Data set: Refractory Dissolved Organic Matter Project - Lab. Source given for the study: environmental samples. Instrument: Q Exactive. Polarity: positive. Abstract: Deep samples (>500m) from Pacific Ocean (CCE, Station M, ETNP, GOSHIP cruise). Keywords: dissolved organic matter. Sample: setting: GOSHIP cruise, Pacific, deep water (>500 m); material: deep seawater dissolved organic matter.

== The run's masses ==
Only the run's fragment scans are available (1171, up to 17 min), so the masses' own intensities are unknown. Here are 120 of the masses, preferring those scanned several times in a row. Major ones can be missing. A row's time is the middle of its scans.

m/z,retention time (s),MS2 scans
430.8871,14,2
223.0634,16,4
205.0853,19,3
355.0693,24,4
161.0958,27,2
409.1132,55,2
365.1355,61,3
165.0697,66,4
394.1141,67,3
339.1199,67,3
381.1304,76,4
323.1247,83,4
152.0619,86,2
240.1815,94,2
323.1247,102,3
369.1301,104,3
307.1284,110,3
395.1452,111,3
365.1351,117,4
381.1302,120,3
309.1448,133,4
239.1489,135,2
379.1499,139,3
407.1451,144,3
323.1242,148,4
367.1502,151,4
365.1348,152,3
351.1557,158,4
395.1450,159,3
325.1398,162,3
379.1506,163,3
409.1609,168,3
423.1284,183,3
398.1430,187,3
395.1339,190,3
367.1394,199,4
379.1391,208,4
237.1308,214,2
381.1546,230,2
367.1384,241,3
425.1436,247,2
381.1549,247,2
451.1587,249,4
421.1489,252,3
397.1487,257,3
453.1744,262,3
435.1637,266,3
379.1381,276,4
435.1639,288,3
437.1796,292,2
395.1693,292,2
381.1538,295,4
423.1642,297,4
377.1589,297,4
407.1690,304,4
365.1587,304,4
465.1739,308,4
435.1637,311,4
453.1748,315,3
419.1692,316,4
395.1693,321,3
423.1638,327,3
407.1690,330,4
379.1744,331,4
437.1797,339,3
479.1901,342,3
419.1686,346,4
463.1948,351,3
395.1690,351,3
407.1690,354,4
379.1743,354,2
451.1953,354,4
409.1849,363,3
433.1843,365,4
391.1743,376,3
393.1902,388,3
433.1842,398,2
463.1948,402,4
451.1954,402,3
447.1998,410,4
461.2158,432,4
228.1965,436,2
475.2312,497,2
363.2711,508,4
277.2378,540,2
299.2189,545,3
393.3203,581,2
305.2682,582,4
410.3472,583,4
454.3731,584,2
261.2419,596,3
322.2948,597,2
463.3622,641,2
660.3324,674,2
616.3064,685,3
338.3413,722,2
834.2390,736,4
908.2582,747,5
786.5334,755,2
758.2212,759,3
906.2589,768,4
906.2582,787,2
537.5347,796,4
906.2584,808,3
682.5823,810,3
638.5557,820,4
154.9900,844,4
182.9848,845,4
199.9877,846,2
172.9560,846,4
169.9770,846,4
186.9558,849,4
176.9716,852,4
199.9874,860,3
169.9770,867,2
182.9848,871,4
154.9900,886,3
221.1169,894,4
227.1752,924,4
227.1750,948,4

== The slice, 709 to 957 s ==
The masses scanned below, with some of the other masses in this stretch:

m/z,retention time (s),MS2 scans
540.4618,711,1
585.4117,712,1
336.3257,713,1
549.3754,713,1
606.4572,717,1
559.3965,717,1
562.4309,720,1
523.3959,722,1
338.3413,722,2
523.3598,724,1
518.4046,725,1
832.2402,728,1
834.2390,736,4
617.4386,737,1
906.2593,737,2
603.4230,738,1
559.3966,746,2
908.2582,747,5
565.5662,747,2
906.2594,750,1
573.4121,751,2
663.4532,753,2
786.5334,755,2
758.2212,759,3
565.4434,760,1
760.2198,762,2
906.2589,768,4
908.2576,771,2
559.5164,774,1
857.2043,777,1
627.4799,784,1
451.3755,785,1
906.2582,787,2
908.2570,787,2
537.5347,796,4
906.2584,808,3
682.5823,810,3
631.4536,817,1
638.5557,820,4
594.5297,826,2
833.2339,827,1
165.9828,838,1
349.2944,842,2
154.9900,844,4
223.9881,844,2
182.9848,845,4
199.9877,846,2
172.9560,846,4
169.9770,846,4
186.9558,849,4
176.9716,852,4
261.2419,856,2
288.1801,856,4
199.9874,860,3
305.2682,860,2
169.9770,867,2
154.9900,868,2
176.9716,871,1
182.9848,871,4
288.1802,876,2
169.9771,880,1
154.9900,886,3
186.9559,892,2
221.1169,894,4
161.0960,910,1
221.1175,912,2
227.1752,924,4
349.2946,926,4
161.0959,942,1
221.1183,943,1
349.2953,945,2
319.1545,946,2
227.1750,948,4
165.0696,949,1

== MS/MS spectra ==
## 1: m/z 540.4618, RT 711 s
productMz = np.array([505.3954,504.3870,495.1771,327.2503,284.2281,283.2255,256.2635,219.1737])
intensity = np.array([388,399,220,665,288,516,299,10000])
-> Best ion formula, uncertain: C32H62NO5+.
Annotated peaks:
283.2255 C17H31O3+
219.1737 C15H23O+

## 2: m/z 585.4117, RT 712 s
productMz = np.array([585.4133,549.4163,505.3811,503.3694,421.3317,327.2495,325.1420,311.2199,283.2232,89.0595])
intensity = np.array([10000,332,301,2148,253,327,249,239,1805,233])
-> Small ions: 89.0595 C4H9O2+. No confident formula. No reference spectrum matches.

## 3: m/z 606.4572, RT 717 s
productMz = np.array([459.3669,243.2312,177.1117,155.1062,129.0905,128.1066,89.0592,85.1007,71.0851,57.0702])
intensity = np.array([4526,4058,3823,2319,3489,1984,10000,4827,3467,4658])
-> Best ion formula, uncertain: C32H64NO9+.
Annotated peaks:
459.3669 C26H51O6+
243.2312 C15H31O2+
155.1062 C9H15O2+
129.0905 C7H13O2+
85.1007 C6H13+
71.0851 C5H11+
57.0702 C4H9+

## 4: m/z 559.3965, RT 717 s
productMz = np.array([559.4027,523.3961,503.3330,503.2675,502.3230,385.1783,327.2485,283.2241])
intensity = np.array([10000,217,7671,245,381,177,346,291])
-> Mass differences fit C4H8 to 503.3330. Ranked ion formulas (unconfirmed): C32H56NaO6+, score 0.21. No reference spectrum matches.

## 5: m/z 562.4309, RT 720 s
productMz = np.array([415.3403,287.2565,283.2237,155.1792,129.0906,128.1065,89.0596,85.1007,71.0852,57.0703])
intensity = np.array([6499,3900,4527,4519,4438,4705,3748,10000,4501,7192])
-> Best ion formula, uncertain: C30H60NO8+.
Annotated peaks:
415.3403 C24H47O5+
287.2565 C17H35O3+
155.1792 C11H23+
129.0906 C7H13O2+
128.1065 C7H14NO+
85.1007 C6H13+
71.0852 C5H11+
57.0703 C4H9+

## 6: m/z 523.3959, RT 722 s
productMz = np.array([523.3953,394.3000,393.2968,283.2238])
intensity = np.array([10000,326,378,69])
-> The ion is C29H56NaO6+.
Annotated peaks:
523.3953 precursor
393.2968 C22H42NaO4+
283.2238 C15H32NaO3+

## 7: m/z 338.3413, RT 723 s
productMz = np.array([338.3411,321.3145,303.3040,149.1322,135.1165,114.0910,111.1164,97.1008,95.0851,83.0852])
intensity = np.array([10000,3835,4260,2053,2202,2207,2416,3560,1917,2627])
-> C22H44NO+; most likely C22H43NO as [M+H]+. No structure assigned.
Annotated peaks:
338.3411 precursor
321.3145 C22H41O+ (loss of NH3)
303.3040 C22H39+ (loss of H2O + NH3)
149.1322 C11H17+
135.1165 C10H15+
114.0910 C6H12NO+
111.1164 C8H15+
97.1008 C7H13+
95.0851 C7H11+
83.0852 C6H11+

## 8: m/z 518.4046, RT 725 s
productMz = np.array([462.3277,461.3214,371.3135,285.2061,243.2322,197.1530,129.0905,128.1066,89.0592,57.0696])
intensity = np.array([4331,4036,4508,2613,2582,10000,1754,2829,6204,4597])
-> Best ion formula, uncertain: C28H56NO7+.
Annotated peaks:
371.3135 C22H43O4+
285.2061 C16H29O4+
197.1530 C12H21O2+
129.0905 C7H13O2+
128.1066 C7H14NO+
57.0696 C4H9+

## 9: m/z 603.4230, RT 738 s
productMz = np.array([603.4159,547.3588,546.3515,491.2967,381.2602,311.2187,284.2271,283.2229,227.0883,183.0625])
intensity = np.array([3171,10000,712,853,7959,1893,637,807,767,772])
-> Mass differences fit C4H8 to 547.3588. Ranked ion formulas (unconfirmed): C34H60NaO7+, score 0.28. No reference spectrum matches.

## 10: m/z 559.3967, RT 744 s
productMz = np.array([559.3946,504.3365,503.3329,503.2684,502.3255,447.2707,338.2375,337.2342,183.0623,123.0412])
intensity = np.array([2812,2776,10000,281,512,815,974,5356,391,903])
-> C32H56NaO6+; most likely C32H56O6 as [M+Na]+. No structure assigned.
Annotated peaks:
559.3946 precursor
503.3329 C28H48NaO6+ (loss of C4H8)
447.2707 C24H40NaO6+
337.2342 C18H34NaO4+
123.0412 C5H8NaO2+

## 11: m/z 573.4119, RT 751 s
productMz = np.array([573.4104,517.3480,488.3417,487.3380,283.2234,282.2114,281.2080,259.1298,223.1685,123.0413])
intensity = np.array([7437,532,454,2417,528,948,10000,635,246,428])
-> Ranked ion formulas (unconfirmed): C33H58NaO6+, score 0.09. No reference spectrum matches.

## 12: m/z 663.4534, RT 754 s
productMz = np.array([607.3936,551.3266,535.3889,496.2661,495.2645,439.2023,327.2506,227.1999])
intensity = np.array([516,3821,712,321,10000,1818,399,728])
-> Level 2: Tris(2,4-di-tert-butylphenyl)phosphate | C42H63O4P | [M+H]+ | CC(C)(C)c1ccc(OP(=O)(Oc2ccc(C(C)(C)C)cc2C(C)(C)C)Oc2ccc(C(C)(C)C)cc2C(C)(C)C)c(C(C)(C)C)c1.
Annotated peaks:
551.3266 C34H48O4P+
495.2645 C30H40O4P+
439.2023 C26H32O4P+

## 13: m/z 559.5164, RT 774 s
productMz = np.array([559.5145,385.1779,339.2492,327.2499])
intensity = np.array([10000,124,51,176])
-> The ion is C34H68N2NaO2+. This ion alone may not settle the call.

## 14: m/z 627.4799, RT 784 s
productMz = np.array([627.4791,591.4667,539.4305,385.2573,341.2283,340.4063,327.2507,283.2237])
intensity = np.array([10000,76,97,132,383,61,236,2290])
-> Ranked ion formulas (unconfirmed): C34H68NaO8+, score 0.47. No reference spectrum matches.

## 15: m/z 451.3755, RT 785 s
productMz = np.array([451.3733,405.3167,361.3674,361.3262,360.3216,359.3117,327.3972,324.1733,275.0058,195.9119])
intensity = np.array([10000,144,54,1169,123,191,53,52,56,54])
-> Best ion formula, uncertain: C26H52NaO4+.

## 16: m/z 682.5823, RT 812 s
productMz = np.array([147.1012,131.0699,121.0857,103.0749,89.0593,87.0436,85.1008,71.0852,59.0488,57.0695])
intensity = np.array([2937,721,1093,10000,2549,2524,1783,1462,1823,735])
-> Best ion formula, uncertain: C37H80NO9+.
Annotated peaks:
147.1012 C7H15O3+
131.0699 C6H11O3+
121.0857 C5H13O3+
103.0749 C5H11O2+
87.0436 C4H7O2+
85.1008 C6H13+
71.0852 C5H11+
59.0488 C3H7O+
57.0695 C4H9+

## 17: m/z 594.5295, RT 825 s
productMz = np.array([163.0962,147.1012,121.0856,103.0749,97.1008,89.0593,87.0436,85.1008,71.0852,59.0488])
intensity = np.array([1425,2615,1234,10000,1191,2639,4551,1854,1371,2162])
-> C33H72NO7+; most likely C33H68O7 as [M+NH4]+. No structure assigned.
Annotated peaks:
163.0962 C7H15O4+
147.1012 C7H15O3+
121.0856 C5H13O3+
103.0749 C5H11O2+
97.1008 C7H13+
87.0436 C4H7O2+
85.1008 C6H13+
71.0852 C5H11+
59.0488 C3H7O+

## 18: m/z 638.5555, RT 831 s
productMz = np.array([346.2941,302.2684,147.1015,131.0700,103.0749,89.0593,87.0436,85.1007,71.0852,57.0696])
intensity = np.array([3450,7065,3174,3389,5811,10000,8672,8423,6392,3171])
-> Best ion formula, uncertain: C35H76NO8+. A better scan would help confirm this.
Annotated peaks:
346.2941 C19H40NO4+
302.2684 C17H36NO3+
147.1015 C7H15O3+
131.0700 C6H11O3+
103.0749 C5H11O2+
87.0436 C4H7O2+
85.1007 C6H13+
71.0852 C5H11+
57.0696 C4H9+

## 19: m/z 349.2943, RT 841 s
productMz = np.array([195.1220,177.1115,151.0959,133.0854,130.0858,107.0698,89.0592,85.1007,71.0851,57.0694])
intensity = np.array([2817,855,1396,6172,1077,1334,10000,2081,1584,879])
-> C19H41O5+; most likely C19H40O5 as [M+H]+. No structure assigned. Class: Organooxygen compounds.
Annotated peaks:
195.1220 C8H19O5+
151.0959 C6H15O4+
107.0698 C4H11O3+
85.1007 C6H13+
71.0851 C5H11+
57.0694 C4H9+

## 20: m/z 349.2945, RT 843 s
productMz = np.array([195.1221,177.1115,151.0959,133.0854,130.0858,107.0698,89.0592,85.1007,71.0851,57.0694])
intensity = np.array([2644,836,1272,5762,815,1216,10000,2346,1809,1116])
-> C19H41O5+; most likely C19H40O5 as [M+H]+. No structure assigned.
Annotated peaks:
195.1221 C8H19O5+
151.0959 C6H15O4+
107.0698 C4H11O3+
85.1007 C6H13+
71.0851 C5H11+
57.0694 C4H9+

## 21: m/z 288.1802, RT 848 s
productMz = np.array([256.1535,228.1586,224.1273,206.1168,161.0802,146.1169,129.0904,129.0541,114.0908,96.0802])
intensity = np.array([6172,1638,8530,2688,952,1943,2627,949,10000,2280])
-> C14H26NO5+; most likely C14H25NO5 as [M+H]+. No structure assigned.
Annotated peaks:
256.1535 C13H22NO4+ (loss of CH4O)
228.1586 C12H22NO3+ (loss of C2H4O2)
224.1273 C12H18NO3+
206.1168 C12H16NO2+
161.0802 C7H13O4+
146.1169 C7H16NO2+
129.0904 C7H13O2+
129.0541 C6H9O3+
114.0908 C6H12NO+
96.0802 C6H10N+
Possible structures for C14H25NO5 [M+H]+ (probability):
COC(=O)CCCCCNC(=O)CCCCCC(=O)O (in silico) 0.10
COC(=O)CCCCCNC(=O)CCCCC(=O)OC (in silico) 0.05
none of these 0.85

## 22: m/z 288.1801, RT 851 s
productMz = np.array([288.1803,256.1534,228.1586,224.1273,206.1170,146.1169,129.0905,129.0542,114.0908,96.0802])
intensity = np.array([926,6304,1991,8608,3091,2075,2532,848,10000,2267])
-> C14H26NO5+; most likely C14H25NO5 as [M+H]+. No structure assigned.
Annotated peaks:
288.1803 precursor
256.1534 C13H22NO4+ (loss of CH4O)
228.1586 C12H22NO3+ (loss of C2H4O2)
224.1273 C12H18NO3+
206.1170 C12H16NO2+
146.1169 C7H16NO2+
129.0905 C7H13O2+
129.0542 C6H9O3+
114.0908 C6H12NO+
96.0802 C6H10N+
Possible structures for C14H25NO5 [M+H]+ (probability):
COC(=O)CCCCCNC(=O)CCCCCC(=O)O (in silico) 0.10
COC(=O)CCCCCNC(=O)CCCCC(=O)OC (in silico) 0.05
none of these 0.85

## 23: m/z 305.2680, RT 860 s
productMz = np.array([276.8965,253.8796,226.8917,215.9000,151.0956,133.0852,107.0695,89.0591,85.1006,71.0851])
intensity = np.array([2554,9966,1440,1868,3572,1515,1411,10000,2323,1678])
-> [M+H]+ of C17H36O4; a weak lead is 2-[2-(2-undecoxyethoxy)ethoxy]ethanol, CCCCCCCCCCCOCCOCCOCCO or something close to it.
Annotated peaks:
151.0956 C6H15O4+
107.0695 C4H11O3+
85.1006 C6H13+
71.0851 C5H11+
Possible structures for C17H36O4 [M+H]+ (probability):
2-[2-(2-undecoxyethoxy)ethoxy]ethanol, CCCCCCCCCCCOCCOCCOCCO 0.41
none of these 0.59

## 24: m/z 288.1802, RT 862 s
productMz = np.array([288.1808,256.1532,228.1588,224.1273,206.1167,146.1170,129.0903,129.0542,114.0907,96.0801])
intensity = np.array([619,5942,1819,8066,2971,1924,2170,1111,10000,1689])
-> C14H26NO5+; most likely C14H25NO5 as [M+H]+. No structure assigned.
Annotated peaks:
288.1808 precursor
256.1532 C13H22NO4+ (loss of CH4O)
228.1588 C12H22NO3+ (loss of C2H4O2)
224.1273 C12H18NO3+
206.1167 C12H16NO2+
146.1170 C7H16NO2+
129.0903 C7H13O2+
129.0542 C6H9O3+
114.0907 C6H12NO+
96.0801 C6H10N+
Possible structures for C14H25NO5 [M+H]+ (probability):
COC(=O)CCCCCNC(=O)CCCCCC(=O)O (in silico) 0.10
COC(=O)CCCCCNC(=O)CCCCC(=O)OC (in silico) 0.05
none of these 0.85

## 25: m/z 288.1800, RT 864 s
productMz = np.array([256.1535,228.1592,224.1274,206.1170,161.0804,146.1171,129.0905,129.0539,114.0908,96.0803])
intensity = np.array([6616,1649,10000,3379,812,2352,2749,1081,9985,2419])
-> C14H26NO5+; most likely C14H25NO5 as [M+H]+. No structure assigned. Class: Fatty Acyls.
Annotated peaks:
256.1535 C13H22NO4+ (loss of CH4O)
228.1592 C12H22NO3+ (loss of C2H4O2)
224.1274 C12H18NO3+
206.1170 C12H16NO2+
161.0804 C7H13O4+
146.1171 C7H16NO2+
129.0905 C7H13O2+
129.0539 C6H9O3+
114.0908 C6H12NO+
96.0803 C6H10N+
Possible structures for C14H25NO5 [M+H]+ (probability):
COC(=O)CCCCCNC(=O)CCCCCC(=O)O (in silico) 0.10
COC(=O)CCCCCNC(=O)CCCCC(=O)OC (in silico) 0.05
none of these 0.85

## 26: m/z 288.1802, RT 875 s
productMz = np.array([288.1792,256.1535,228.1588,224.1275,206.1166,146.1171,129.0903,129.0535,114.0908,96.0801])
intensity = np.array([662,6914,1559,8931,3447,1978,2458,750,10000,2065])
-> C14H26NO5+; most likely C14H25NO5 as [M+H]+. No structure assigned.
Annotated peaks:
288.1792 precursor
256.1535 C13H22NO4+ (loss of CH4O)
228.1588 C12H22NO3+ (loss of C2H4O2)
224.1275 C12H18NO3+
206.1166 C12H16NO2+
146.1171 C7H16NO2+
129.0903 C7H13O2+
129.0535 C6H9O3+
114.0908 C6H12NO+
96.0801 C6H10N+
Possible structures for C14H25NO5 [M+H]+ (probability):
COC(=O)CCCCCNC(=O)CCCCCC(=O)O (in silico) 0.10
COC(=O)CCCCCNC(=O)CCCCC(=O)OC (in silico) 0.05
none of these 0.85

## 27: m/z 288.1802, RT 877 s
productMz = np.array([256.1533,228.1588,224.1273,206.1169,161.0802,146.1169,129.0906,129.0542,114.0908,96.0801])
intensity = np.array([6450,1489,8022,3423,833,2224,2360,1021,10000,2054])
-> C14H26NO5+; most likely C14H25NO5 as [M+H]+. No structure assigned.
Annotated peaks:
256.1533 C13H22NO4+ (loss of CH4O)
228.1588 C12H22NO3+ (loss of C2H4O2)
224.1273 C12H18NO3+
206.1169 C12H16NO2+
161.0802 C7H13O4+
146.1169 C7H16NO2+
129.0906 C7H13O2+
129.0542 C6H9O3+
114.0908 C6H12NO+
96.0801 C6H10N+
Possible structures for C14H25NO5 [M+H]+ (probability):
COC(=O)CCCCCNC(=O)CCCCCC(=O)O (in silico) 0.10
COC(=O)CCCCCNC(=O)CCCCC(=O)OC (in silico) 0.05
none of these 0.85

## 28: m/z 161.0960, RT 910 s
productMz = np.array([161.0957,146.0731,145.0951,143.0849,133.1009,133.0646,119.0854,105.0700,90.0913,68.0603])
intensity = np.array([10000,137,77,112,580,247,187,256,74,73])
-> The ion is C11H13O+.
Annotated peaks:
161.0957 precursor
143.0849 C11H11+ (loss of H2O)
133.1009 C10H13+ (loss of CO)
133.0646 C9H9O+ (loss of C2H4)
119.0854 C9H11+ (loss of C2H2O)
105.0700 C8H9+ (loss of C3H4O)

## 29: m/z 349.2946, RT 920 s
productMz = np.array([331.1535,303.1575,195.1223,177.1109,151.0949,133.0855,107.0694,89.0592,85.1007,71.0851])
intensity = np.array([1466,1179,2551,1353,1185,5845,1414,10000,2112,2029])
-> [M+H]+ of C19H40O5; a weak lead is 2-[2-[2-(2-undecoxyethoxy)ethoxy]ethoxy]ethanol, CCCCCCCCCCCOCCOCCOCCOCCO or something close to it.
Annotated peaks:
195.1223 C8H19O5+
107.0694 C4H11O3+
85.1007 C6H13+
71.0851 C5H11+
Possible structures for C19H40O5 [M+H]+ (probability):
2-[2-[2-(2-undecoxyethoxy)ethoxy]ethoxy]ethanol, CCCCCCCCCCCOCCOCCOCCOCCO 0.49
none of these 0.51

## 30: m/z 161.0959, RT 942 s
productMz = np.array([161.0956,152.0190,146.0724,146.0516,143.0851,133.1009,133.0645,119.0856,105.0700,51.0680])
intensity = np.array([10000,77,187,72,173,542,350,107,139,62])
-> The ion is C11H13O+.
Annotated peaks:
161.0956 precursor
146.0724 C10H10O+•
143.0851 C11H11+ (loss of H2O)
133.1009 C10H13+ (loss of CO)
133.0645 C9H9O+ (loss of C2H4)
119.0856 C9H11+ (loss of C2H2O)
105.0700 C8H9+ (loss of C3H4O)

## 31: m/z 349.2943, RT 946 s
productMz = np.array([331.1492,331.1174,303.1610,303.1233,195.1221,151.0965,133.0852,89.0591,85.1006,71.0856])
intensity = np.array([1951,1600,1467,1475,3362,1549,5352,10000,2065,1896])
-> [M+H]+ of C19H40O5; a weak lead is 2-[2-[2-(2-undecoxyethoxy)ethoxy]ethoxy]ethanol, CCCCCCCCCCCOCCOCCOCCOCCO or something close to it. A better scan would help confirm this.
Annotated peaks:
195.1221 C8H19O5+
151.0965 C6H15O4+
85.1006 C6H13+
71.0856 C5H11+

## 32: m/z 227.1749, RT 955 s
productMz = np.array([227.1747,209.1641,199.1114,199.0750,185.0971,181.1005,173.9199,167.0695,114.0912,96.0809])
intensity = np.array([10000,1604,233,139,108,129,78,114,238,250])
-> Best ion formula, uncertain: C12H23N2O2+. This spectrum alone may not be enough to confirm it.
Annotated peaks:
227.1747 precursor
209.1641 C12H21N2O+ (loss of H2O)
114.0912 C6H12NO+
96.0809 C6H10N+
Possible structures for C12H22N2O2 [M+H]+ (probability):
1,8-diazacyclotetradeca-7,14-diene-7,14-diol, OC1=NCCCCCC(O)=NCCCCC1 0.16
1,8-diazacyclotetradecane-2,7-dione, O=C1CCCCC(=O)NCCCCCCN1 0.03
none of these 0.81

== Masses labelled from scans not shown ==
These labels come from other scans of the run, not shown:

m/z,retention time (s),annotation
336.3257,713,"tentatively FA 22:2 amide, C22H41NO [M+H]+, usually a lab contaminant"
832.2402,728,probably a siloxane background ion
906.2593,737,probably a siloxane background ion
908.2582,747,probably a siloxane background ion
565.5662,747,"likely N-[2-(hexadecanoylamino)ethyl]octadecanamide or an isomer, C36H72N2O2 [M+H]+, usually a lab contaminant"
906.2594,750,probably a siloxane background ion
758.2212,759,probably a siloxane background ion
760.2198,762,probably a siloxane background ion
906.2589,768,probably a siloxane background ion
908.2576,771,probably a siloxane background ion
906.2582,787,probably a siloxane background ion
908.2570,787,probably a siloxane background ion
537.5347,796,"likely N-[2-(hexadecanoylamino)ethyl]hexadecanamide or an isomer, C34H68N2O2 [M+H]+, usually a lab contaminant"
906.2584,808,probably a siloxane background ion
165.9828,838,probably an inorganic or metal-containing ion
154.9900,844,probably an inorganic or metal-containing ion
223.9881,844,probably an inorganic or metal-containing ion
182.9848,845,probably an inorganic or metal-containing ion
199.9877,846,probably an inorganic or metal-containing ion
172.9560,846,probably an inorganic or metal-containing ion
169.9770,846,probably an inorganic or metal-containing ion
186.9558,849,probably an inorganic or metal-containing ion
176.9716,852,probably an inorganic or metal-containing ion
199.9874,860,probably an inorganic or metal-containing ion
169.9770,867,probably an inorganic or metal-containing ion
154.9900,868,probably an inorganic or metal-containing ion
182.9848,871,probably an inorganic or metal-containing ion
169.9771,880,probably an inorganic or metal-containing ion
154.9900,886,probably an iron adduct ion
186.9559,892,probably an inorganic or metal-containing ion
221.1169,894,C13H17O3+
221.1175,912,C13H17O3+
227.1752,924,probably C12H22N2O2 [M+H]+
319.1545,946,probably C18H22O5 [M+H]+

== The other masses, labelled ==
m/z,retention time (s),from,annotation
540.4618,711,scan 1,tentatively C32H62NO5+
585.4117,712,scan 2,unassigned
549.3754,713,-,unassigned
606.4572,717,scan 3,tentatively C32H64NO9+
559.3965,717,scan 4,unassigned
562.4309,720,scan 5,tentatively C30H60NO8+
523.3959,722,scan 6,C29H56NaO6+
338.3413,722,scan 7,probably C22H43NO [M+H]+
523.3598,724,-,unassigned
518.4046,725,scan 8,tentatively C28H56NO7+
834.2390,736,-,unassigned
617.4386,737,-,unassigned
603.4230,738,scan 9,unassigned
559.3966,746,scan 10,probably C32H56O6 [M+Na]+
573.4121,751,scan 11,unassigned
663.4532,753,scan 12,"putatively Tris(2,4-di-tert-butylphenyl)phosphate, C42H63O4P [M+H]+, usually a lab contaminant"
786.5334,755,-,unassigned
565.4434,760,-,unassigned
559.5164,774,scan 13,probably C34H68N2NaO2+
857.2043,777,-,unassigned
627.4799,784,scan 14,unassigned
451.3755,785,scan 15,tentatively C26H52NaO4+
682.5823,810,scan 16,tentatively C37H80NO9+
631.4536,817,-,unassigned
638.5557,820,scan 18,tentatively C35H76NO8+
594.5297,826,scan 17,probably C33H68O7 [M+NH4]+
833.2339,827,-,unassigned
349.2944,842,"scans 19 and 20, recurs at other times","probably C19H40O5 [M+H]+ (perhaps background, or a peak's tail)"
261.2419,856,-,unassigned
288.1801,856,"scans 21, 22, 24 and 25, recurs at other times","probably C14H25NO5 [M+H]+ (perhaps background, or a peak's tail)"
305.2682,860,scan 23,"tentatively 2-[2-(2-undecoxyethoxy)ethoxy]ethanol or an isomer, C17H36O4 [M+H]+, usually a lab contaminant"
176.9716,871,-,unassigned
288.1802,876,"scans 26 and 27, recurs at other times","probably C14H25NO5 [M+H]+ (perhaps background, or a peak's tail)"
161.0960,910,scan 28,C11H13O+
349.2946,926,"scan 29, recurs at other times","tentatively 2-[2-[2-(2-undecoxyethoxy)ethoxy]ethoxy]ethanol or an isomer, C19H40O5 [M+H]+, usually a lab contaminant (perhaps background, or a peak's tail)"
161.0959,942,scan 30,C11H13O+
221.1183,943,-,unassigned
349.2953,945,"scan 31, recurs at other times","tentatively 2-[2-[2-(2-undecoxyethoxy)ethoxy]ethoxy]ethanol or an isomer, C19H40O5 [M+H]+, usually a lab contaminant (perhaps background, or a peak's tail)"
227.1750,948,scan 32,tentatively C12H23N2O2+
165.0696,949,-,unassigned